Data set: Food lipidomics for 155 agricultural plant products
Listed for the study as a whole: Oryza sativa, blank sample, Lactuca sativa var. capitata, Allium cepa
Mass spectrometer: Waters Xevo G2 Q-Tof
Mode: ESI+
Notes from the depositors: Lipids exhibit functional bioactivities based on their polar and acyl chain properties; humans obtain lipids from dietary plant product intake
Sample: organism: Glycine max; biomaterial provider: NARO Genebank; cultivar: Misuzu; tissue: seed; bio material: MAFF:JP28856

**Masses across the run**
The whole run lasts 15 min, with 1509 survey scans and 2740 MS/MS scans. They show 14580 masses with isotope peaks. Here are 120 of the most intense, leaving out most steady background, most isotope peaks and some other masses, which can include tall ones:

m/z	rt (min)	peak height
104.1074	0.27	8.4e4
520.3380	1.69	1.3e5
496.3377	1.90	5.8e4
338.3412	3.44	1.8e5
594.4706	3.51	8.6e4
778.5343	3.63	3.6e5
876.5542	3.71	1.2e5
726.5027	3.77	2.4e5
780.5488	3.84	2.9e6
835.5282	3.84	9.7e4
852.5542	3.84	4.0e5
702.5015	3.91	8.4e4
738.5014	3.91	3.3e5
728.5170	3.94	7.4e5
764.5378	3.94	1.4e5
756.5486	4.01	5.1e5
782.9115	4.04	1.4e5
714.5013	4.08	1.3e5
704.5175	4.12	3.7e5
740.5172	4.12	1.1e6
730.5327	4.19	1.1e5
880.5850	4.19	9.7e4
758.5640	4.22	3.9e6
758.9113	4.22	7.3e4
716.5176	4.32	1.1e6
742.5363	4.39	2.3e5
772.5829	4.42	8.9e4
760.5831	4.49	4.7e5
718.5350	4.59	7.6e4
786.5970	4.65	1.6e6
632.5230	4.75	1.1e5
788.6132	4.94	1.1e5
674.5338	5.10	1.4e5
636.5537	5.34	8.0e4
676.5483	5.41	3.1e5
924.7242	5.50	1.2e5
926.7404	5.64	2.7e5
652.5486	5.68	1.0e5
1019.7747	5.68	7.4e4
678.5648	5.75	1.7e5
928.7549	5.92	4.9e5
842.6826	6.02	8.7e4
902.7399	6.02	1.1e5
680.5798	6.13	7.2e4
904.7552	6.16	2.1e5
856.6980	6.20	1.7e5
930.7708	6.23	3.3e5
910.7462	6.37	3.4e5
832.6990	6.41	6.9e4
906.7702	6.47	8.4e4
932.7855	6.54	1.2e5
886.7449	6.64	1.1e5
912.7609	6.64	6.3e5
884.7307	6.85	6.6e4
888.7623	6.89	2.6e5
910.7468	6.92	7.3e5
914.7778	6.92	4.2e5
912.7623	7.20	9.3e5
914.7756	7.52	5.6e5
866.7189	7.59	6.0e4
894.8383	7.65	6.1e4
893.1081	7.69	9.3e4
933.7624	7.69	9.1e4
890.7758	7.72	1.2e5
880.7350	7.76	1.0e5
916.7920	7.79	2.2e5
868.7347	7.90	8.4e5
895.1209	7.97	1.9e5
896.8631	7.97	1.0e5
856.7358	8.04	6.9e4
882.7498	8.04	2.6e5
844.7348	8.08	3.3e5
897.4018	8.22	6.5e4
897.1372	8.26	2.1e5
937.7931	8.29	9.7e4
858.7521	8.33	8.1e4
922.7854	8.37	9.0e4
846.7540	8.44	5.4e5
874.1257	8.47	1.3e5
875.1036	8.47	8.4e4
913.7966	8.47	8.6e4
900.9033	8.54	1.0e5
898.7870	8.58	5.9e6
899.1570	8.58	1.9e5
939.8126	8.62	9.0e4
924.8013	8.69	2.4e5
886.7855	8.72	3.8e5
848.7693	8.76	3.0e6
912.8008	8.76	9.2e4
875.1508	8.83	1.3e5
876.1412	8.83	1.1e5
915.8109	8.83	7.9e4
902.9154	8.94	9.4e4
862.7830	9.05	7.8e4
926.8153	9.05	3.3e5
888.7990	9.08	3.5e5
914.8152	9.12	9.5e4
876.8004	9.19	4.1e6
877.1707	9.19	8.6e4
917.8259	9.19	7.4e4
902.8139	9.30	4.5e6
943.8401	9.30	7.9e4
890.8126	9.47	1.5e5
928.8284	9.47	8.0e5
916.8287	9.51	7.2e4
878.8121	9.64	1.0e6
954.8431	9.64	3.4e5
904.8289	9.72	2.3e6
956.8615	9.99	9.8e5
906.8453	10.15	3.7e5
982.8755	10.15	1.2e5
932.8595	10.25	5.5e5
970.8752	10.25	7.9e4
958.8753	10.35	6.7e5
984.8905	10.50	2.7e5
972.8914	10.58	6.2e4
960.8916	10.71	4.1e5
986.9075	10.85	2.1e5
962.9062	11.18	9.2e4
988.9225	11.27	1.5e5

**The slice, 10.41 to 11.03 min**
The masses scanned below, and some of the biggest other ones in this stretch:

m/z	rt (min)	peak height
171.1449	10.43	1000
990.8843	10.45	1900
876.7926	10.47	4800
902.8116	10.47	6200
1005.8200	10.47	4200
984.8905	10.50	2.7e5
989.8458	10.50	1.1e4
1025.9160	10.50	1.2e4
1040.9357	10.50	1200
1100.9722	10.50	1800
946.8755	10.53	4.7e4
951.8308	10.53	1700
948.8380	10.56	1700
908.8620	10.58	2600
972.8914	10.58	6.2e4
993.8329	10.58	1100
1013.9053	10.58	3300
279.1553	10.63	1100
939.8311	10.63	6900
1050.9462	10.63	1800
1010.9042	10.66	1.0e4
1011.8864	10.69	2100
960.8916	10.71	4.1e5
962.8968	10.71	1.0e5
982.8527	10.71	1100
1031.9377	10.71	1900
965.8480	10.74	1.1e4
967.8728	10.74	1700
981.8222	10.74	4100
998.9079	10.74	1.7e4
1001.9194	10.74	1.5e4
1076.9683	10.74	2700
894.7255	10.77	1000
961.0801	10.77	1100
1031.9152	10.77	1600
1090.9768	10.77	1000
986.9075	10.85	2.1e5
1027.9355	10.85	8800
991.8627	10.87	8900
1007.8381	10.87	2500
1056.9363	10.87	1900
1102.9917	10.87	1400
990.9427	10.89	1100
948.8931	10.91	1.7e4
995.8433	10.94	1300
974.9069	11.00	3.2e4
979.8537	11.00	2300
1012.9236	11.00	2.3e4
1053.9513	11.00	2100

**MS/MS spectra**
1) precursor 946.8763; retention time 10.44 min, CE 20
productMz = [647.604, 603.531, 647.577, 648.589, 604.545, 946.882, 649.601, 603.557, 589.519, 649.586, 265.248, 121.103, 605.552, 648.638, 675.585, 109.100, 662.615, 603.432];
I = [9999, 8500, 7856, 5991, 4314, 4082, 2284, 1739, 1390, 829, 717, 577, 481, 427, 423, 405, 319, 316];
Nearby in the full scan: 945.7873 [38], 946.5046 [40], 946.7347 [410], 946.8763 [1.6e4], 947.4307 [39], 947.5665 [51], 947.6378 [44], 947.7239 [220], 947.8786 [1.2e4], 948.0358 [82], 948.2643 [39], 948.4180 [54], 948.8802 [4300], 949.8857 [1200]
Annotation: Composition C60H116NO6+; not identified further. (p = 0.97). Class: Glycerolipids. This scan alone may not settle the call.
Peak assignments:
  946.882 precursor
  648.589 C41H78NO4+
  647.604 C42H79O4+
  605.552 C39H73O4+
  603.557 C36H75O6+
  603.531 C39H71O4+
  589.519 C38H69O4+
  109.100 C8H13+

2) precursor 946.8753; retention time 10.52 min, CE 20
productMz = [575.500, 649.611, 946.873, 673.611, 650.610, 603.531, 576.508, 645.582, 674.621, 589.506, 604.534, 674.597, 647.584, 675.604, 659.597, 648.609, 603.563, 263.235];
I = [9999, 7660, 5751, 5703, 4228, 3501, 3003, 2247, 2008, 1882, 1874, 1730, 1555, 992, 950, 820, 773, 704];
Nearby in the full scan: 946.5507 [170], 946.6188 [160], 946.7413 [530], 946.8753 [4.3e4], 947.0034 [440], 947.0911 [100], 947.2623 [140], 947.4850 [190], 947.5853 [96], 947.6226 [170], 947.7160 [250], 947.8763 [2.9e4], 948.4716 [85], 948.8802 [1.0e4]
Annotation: Formula only (level 4): ion C60H116NO6+; adduct uncertain.
Peak assignments:
  946.873 precursor
  673.611 C44H81O4+
  659.597 C43H79O4+
  650.610 C41H80NO4+
  649.611 C42H81O4+
  645.582 C42H77O4+
  604.534 C38H70NO4+
  603.531 C39H71O4+

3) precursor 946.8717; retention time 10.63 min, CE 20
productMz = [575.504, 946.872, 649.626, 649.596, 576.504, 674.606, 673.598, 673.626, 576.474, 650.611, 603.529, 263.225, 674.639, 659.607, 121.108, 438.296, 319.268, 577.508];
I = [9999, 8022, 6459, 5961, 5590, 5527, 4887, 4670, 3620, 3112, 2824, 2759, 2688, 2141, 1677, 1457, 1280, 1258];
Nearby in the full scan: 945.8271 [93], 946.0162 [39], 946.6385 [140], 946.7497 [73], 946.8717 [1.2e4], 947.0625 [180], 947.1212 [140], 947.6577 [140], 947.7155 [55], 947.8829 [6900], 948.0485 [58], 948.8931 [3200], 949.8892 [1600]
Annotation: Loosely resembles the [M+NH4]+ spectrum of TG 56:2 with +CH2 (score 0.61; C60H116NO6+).

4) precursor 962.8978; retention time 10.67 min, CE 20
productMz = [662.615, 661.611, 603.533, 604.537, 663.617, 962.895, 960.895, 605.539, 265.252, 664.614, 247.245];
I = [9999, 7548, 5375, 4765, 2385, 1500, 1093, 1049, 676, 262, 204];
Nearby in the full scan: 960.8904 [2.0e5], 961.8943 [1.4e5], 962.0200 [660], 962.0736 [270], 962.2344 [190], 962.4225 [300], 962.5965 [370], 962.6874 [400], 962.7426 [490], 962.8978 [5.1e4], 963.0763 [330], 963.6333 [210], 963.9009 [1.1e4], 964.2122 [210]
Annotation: Composition C61H118NO6+; not identified further. The selected precursor is its M+2 isotope peak.

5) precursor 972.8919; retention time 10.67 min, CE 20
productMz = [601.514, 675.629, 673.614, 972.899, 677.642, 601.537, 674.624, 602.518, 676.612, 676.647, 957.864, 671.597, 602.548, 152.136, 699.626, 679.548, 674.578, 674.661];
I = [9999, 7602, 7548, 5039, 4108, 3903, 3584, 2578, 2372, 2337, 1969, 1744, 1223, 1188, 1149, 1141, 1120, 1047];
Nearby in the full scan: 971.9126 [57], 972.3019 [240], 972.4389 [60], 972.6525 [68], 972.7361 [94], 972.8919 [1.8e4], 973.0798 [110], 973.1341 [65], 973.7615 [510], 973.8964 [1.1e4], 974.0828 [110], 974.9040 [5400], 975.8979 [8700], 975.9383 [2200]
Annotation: Composition C62H118NO6+; not identified further. (p = 0.98). Class: Glycerolipids.
Peak assignments:
  972.899 precursor
  699.626 C46H83O4+
  677.642 C44H85O4+
  675.629 C44H83O4+
  674.578 C42H76NO5+
  673.614 C44H81O4+
  671.597 C44H79O4+
  601.537 C36H73O6+

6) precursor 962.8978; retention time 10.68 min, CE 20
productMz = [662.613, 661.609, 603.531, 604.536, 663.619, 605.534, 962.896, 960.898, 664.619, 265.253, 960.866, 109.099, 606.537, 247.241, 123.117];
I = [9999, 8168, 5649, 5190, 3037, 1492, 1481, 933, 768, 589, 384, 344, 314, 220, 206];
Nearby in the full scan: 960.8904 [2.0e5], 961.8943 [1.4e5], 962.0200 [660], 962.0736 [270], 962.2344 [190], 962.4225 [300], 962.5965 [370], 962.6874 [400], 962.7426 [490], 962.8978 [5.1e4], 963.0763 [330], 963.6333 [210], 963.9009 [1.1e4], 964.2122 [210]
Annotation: Composition C61H118NO6+; not identified further. (p = 0.97) Class: Glycerolipids. The selected precursor is its M+2 isotope peak.

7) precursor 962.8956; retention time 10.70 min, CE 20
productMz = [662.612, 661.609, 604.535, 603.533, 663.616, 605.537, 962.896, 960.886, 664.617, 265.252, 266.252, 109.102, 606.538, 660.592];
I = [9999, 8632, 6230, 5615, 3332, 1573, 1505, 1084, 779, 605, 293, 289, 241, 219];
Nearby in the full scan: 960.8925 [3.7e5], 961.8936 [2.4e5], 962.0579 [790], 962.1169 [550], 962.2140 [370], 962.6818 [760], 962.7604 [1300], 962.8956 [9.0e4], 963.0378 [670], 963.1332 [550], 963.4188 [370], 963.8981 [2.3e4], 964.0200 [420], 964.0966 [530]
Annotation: Composition C61H118NO6+; not identified further. (p = 0.97) Class: Glycerolipids. The selected precursor is its M+2 isotope peak.

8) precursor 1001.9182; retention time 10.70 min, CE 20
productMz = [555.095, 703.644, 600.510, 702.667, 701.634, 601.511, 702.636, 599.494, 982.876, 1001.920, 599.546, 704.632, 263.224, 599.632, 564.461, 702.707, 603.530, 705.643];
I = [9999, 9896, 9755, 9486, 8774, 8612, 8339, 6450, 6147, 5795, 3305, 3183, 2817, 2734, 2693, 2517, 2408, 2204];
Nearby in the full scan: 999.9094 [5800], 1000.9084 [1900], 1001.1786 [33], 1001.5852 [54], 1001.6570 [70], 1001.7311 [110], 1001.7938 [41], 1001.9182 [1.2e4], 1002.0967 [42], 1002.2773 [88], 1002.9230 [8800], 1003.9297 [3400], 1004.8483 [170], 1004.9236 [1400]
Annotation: Composition C63H121N2O6+; not identified further. Another ion of the same compound would help confirm this. (p = 0.93).
Peak assignments:
  705.643 C45H85O5+
  702.667 C42H88NO6+
  702.636 C45H84NO4+
  603.530 C34H71N2O6+
  599.546 C40H71O3+
  564.461 C34H62NO5+
  263.224 C14H31O4+

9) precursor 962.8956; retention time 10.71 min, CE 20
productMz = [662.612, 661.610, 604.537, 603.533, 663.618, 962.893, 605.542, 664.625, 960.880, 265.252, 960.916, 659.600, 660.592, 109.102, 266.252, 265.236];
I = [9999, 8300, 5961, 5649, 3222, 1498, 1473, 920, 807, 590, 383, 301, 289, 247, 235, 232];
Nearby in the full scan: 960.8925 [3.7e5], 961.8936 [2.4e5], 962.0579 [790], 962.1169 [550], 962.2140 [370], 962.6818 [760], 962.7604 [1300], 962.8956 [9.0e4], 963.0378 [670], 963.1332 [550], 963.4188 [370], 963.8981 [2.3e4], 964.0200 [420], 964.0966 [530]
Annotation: Composition C61H118NO6+; not identified further. (p = 0.97) Class: Glycerolipids. The selected precursor is its M+2 isotope peak.

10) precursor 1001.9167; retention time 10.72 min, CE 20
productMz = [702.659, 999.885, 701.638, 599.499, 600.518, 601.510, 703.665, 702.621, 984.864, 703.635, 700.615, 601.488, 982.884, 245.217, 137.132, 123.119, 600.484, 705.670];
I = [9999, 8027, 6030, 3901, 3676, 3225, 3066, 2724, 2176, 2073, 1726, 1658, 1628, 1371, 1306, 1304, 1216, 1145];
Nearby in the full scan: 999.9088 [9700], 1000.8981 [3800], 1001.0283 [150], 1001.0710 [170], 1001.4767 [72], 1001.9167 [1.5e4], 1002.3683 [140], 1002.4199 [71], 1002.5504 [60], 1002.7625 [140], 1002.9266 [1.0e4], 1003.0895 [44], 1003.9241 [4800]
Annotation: Best ion formula, uncertain: C63H121N2O6+. Another ion of the same compound would help confirm this. (p = 0.90).
Peak assignments:
  703.635 C44H83N2O4+
  702.659 C42H88NO6+
  701.638 C41H85N2O6+
  600.518 C35H70NO6+
  599.499 C34H67N2O6+
  137.132 C10H17+

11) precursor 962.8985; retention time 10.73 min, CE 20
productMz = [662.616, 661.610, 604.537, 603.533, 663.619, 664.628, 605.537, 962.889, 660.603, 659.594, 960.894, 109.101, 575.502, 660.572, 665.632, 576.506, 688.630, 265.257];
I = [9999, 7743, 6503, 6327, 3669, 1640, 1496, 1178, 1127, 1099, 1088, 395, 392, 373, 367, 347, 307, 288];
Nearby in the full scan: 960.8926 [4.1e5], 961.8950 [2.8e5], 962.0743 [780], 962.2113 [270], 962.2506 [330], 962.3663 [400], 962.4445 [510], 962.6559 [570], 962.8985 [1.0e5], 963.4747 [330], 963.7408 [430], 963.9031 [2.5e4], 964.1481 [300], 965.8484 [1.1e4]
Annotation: Composition C61H118NO6+; not identified further. (p = 0.97) Class: Glycerolipids. The selected precursor is its M+2 isotope peak.

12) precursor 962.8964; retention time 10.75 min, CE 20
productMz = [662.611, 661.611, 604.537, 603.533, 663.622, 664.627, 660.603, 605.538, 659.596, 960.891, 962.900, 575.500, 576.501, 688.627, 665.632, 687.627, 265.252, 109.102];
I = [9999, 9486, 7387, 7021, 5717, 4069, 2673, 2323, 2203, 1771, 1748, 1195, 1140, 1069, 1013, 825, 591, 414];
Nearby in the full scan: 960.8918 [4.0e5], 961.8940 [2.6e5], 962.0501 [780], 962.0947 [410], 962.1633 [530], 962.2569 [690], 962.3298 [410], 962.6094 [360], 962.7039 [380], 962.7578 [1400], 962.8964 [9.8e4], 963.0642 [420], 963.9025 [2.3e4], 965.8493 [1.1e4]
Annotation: Composition C61H118NO6+; not identified further. (p = 0.97) Class: Glycerolipids. The selected precursor is its M+2 isotope peak.

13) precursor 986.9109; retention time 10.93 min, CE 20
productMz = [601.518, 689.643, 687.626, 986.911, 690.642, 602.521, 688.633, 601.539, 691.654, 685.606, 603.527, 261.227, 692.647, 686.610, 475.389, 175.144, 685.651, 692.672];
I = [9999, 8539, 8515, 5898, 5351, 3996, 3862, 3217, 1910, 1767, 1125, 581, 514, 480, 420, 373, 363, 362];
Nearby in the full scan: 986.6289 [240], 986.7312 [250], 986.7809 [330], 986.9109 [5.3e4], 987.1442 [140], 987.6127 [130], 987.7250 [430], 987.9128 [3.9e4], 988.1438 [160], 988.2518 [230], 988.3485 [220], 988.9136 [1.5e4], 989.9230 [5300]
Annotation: Composition C63H120NO6+; not identified further. (p = 1.00). Class: Glycerolipids.
Peak assignments:
  986.911 precursor
  690.642 C44H84NO4+
  689.643 C45H85O4+
  687.626 C45H83O4+
  601.539 C36H73O6+
  601.518 C39H69O4+

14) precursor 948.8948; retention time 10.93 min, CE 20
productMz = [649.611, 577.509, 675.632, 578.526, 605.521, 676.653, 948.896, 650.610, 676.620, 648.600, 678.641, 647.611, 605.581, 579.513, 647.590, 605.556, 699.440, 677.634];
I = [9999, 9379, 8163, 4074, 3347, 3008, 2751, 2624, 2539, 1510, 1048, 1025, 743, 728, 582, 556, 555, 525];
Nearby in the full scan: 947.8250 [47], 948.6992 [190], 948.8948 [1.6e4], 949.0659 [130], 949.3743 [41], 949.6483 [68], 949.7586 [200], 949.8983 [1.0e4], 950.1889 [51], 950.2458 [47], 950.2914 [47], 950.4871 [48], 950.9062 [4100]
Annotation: Composition C60H118NO6+; not identified further. (p = 0.99). Class: Glycerolipids.
Peak assignments:
  948.896 precursor
  678.641 C43H84NO4+
  676.620 C43H82NO4+
  675.632 C44H83O4+
  650.610 C41H80NO4+
  649.611 C42H81O4+
  605.556 C39H73O4+

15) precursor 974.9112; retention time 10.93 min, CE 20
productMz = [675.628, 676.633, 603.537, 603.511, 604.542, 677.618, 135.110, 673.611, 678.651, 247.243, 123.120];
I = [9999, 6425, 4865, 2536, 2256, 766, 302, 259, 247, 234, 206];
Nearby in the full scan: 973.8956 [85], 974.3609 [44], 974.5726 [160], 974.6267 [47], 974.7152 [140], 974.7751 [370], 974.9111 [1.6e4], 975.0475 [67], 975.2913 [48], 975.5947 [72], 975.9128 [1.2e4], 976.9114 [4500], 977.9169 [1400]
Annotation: [M+NH4]+ of TG 59:2, C62H116O6 (rule-based lipid annotation).
Peak assignments:
  675.628 C44H83O4+
  603.537 C39H71O4+

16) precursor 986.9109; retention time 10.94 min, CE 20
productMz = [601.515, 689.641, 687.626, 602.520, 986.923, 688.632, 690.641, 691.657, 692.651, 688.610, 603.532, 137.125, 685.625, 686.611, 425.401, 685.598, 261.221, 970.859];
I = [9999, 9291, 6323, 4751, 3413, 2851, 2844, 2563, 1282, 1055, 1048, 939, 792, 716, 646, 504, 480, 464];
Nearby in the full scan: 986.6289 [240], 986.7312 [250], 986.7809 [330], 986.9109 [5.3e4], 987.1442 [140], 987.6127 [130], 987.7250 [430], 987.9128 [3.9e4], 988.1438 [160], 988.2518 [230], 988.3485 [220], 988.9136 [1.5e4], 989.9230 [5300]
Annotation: Composition C63H120NO6+; not identified further. (p = 1.00). Class: Glycerolipids.
Peak assignments:
  986.923 precursor
  692.651 C44H86NO4+
  691.657 C45H87O4+
  689.641 C45H85O4+
  687.626 C45H83O4+
  686.611 C44H80NO4+
  603.532 C39H71O4+
  601.515 C39H69O4+
  425.401 C27H53O3+
  261.221 C18H29O+

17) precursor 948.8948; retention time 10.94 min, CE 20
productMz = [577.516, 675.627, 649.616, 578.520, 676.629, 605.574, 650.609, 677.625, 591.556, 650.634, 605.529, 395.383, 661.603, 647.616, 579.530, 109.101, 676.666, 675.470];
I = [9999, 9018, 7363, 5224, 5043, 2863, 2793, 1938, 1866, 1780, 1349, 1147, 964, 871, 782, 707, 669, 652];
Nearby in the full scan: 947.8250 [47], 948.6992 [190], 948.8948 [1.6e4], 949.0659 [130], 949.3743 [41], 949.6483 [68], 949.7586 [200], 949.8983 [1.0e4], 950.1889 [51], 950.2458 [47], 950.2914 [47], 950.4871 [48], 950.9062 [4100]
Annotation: Composition C60H118NO6+; not identified further. (p = 0.99). Class: Glycerolipids.
Peak assignments:
  676.666 C44H86NO3+
  676.629 C43H82NO4+
  675.627 C44H83O4+
  650.609 C41H80NO4+
  649.616 C42H81O4+
  578.520 C36H68NO4+
  577.516 C37H69O4+
  109.101 C8H13+

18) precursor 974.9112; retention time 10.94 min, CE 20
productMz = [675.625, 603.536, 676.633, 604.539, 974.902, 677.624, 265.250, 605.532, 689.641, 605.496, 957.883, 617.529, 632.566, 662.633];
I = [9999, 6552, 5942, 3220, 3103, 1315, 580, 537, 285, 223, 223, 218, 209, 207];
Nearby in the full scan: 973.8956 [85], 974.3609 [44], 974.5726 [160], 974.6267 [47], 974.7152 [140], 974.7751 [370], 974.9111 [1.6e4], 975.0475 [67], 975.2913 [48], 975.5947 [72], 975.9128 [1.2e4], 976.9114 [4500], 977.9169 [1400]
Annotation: Level 3: TG 59:2 | C62H116O6 | [M+NH4]+.
Peak assignments:
  974.902 precursor
  675.625 C44H83O4+
  603.536 C39H71O4+

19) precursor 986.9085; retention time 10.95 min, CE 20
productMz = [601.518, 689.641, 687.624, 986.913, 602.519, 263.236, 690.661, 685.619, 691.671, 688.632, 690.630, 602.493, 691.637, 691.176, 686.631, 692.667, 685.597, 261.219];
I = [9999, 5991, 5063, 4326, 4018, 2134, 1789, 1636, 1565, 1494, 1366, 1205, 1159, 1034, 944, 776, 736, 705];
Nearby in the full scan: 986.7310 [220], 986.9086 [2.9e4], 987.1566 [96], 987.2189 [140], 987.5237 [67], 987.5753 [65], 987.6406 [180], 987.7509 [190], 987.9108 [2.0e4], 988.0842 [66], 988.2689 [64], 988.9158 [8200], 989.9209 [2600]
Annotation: Composition C63H120NO6+; not identified further. (p = 0.98). Class: Glycerolipids.
Peak assignments:
  986.913 precursor
  689.641 C45H85O4+
  686.631 C41H84NO6+
  685.619 C45H81O4+
  601.518 C39H69O4+
  263.236 C18H31O+

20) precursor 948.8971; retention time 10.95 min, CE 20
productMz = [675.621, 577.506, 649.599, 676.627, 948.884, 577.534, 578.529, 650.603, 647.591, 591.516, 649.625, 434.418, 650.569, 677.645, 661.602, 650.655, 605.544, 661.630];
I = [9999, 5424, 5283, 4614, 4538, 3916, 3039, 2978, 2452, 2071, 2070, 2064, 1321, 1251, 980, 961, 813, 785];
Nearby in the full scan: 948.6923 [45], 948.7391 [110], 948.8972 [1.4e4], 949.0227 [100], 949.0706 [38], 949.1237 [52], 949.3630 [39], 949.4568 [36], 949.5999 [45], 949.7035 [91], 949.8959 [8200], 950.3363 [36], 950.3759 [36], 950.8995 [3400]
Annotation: Composition C60H118NO6+; not identified further. (p = 0.95). Class: Glycerolipids.
Peak assignments:
  677.645 C44H85O4+
  650.569 C40H76NO5+

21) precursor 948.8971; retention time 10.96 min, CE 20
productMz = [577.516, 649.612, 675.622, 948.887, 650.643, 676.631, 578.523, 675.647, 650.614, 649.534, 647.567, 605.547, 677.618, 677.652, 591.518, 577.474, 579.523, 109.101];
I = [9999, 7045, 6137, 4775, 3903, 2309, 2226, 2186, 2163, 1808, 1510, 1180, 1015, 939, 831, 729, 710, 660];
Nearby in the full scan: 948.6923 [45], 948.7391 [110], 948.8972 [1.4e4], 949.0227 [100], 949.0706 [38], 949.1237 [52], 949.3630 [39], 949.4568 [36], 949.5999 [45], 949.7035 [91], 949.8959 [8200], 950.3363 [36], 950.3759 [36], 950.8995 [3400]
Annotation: Composition C60H118NO6+; not identified further. (p = 1.00). Class: Glycerolipids.
Peak assignments:
  948.887 precursor
  650.643 C42H84NO3+
  649.612 C42H81O4+
  605.547 C39H73O4+
  577.516 C37H69O4+
  109.101 C8H13+

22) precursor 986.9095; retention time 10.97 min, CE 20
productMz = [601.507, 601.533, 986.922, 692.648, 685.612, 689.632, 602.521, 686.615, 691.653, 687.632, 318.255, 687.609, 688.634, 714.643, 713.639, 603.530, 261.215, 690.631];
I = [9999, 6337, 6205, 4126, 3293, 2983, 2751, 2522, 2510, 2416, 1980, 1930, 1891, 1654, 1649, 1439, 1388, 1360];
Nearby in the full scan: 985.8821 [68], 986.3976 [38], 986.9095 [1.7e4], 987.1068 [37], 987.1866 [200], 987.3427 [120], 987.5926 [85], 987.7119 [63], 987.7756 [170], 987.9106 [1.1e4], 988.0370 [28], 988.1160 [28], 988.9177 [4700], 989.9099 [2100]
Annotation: Composition C63H120NO6+; not identified further. (p = 0.90). Class: Glycerolipids.
Peak assignments:
  986.922 precursor
  714.643 C46H84NO4+
  687.632 C45H83O4+
  686.615 C44H80NO4+
  685.612 C45H81O4+

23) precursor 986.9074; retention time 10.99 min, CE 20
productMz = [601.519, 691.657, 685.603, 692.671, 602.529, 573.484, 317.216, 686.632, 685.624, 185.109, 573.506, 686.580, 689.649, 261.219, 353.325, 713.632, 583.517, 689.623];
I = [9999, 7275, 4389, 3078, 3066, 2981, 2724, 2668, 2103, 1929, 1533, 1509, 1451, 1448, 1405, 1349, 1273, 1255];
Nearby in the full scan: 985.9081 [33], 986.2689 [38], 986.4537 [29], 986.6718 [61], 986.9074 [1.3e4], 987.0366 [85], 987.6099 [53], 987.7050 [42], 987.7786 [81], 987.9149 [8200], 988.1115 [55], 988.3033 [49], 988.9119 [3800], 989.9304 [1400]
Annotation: Composition C63H120NO6+; not identified further. (p = 0.98). Class: Glycerolipids.
Peak assignments:
  691.657 C45H87O4+
  689.649 C45H85O4+
  686.632 C41H84NO6+
  601.519 C39H69O4+
  573.506 C34H69O6+

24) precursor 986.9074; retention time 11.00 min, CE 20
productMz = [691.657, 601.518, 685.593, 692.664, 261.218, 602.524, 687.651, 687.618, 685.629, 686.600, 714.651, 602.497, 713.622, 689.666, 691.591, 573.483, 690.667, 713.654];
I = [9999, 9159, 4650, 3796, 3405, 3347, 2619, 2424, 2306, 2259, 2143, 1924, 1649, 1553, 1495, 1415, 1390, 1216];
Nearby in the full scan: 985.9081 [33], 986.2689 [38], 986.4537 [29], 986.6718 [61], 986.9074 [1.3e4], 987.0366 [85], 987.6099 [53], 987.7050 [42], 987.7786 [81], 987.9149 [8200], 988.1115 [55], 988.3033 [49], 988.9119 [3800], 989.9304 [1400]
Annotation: Composition C63H120NO6+; not identified further. (p = 0.98). Class: Glycerolipids.
Peak assignments:
  691.657 C45H87O4+
  691.591 C43H79O6+
  687.651 C42H87O6+
  601.518 C39H69O4+

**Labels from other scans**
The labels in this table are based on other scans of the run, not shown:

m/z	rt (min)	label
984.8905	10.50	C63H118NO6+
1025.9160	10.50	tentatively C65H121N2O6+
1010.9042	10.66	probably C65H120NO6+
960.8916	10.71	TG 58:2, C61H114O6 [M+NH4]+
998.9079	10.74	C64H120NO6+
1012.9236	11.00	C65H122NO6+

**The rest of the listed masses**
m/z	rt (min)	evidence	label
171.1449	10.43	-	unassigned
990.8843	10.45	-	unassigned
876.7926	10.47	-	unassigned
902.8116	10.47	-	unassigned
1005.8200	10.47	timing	probably [M+K]+ of the molecule that gives 984.8905 (C63H114O6)
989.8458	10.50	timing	probably [M+Na]+ of the molecule that gives 984.8905 (C63H114O6)
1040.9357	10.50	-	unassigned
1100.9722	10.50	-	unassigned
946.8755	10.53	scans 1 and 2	probably C60H116NO6+
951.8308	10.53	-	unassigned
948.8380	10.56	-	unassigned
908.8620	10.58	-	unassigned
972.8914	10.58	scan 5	C62H118NO6+
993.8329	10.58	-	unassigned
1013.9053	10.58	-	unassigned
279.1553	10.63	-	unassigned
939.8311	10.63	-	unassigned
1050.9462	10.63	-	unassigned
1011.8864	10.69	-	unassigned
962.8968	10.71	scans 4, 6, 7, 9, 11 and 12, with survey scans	probably an isotope peak of 960.8916
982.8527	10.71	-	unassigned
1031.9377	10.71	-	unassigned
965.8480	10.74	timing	probably [M+Na]+ of the molecule that gives 960.8916 (TG 58:2)
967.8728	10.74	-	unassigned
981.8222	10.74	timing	probably [M+K]+ of the molecule that gives 960.8916 (TG 58:2)
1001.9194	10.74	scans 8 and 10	probably C63H121N2O6+
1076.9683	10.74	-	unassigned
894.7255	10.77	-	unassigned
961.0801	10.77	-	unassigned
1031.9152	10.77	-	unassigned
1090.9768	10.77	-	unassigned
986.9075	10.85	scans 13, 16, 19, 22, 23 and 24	C63H120NO6+, which with 991.8627 and 1007.8381 fits [M+NH4]+ of C63H116O6
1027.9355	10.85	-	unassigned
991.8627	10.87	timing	probably [M+Na]+ of the molecule that gives 986.9075 (C63H116O6)
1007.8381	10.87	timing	probably [M+K]+ of the molecule that gives 986.9075 (C63H116O6)
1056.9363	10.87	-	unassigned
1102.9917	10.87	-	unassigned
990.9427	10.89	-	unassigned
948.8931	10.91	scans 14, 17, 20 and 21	C60H118NO6+
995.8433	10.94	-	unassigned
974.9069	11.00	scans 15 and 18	TG 59:2, C62H116O6 [M+NH4]+
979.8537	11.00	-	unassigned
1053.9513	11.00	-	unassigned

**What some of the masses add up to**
- At 10.50 min, 3 masses probably come from one molecule, C63H114O6: 984.8905 [M+NH4]+, 989.8458 [M+Na]+ and 1005.8200 [M+K]+.
- At 10.71 min, 3 masses probably come from one molecule, TG 58:2 (C61H114O6): 960.8916 [M+NH4]+, 965.8480 [M+Na]+ and 981.8222 [M+K]+.
- At 10.85 min, 3 masses probably come from one molecule, C63H116O6: 986.9075 [M+NH4]+, 991.8627 [M+Na]+ and 1007.8381 [M+K]+.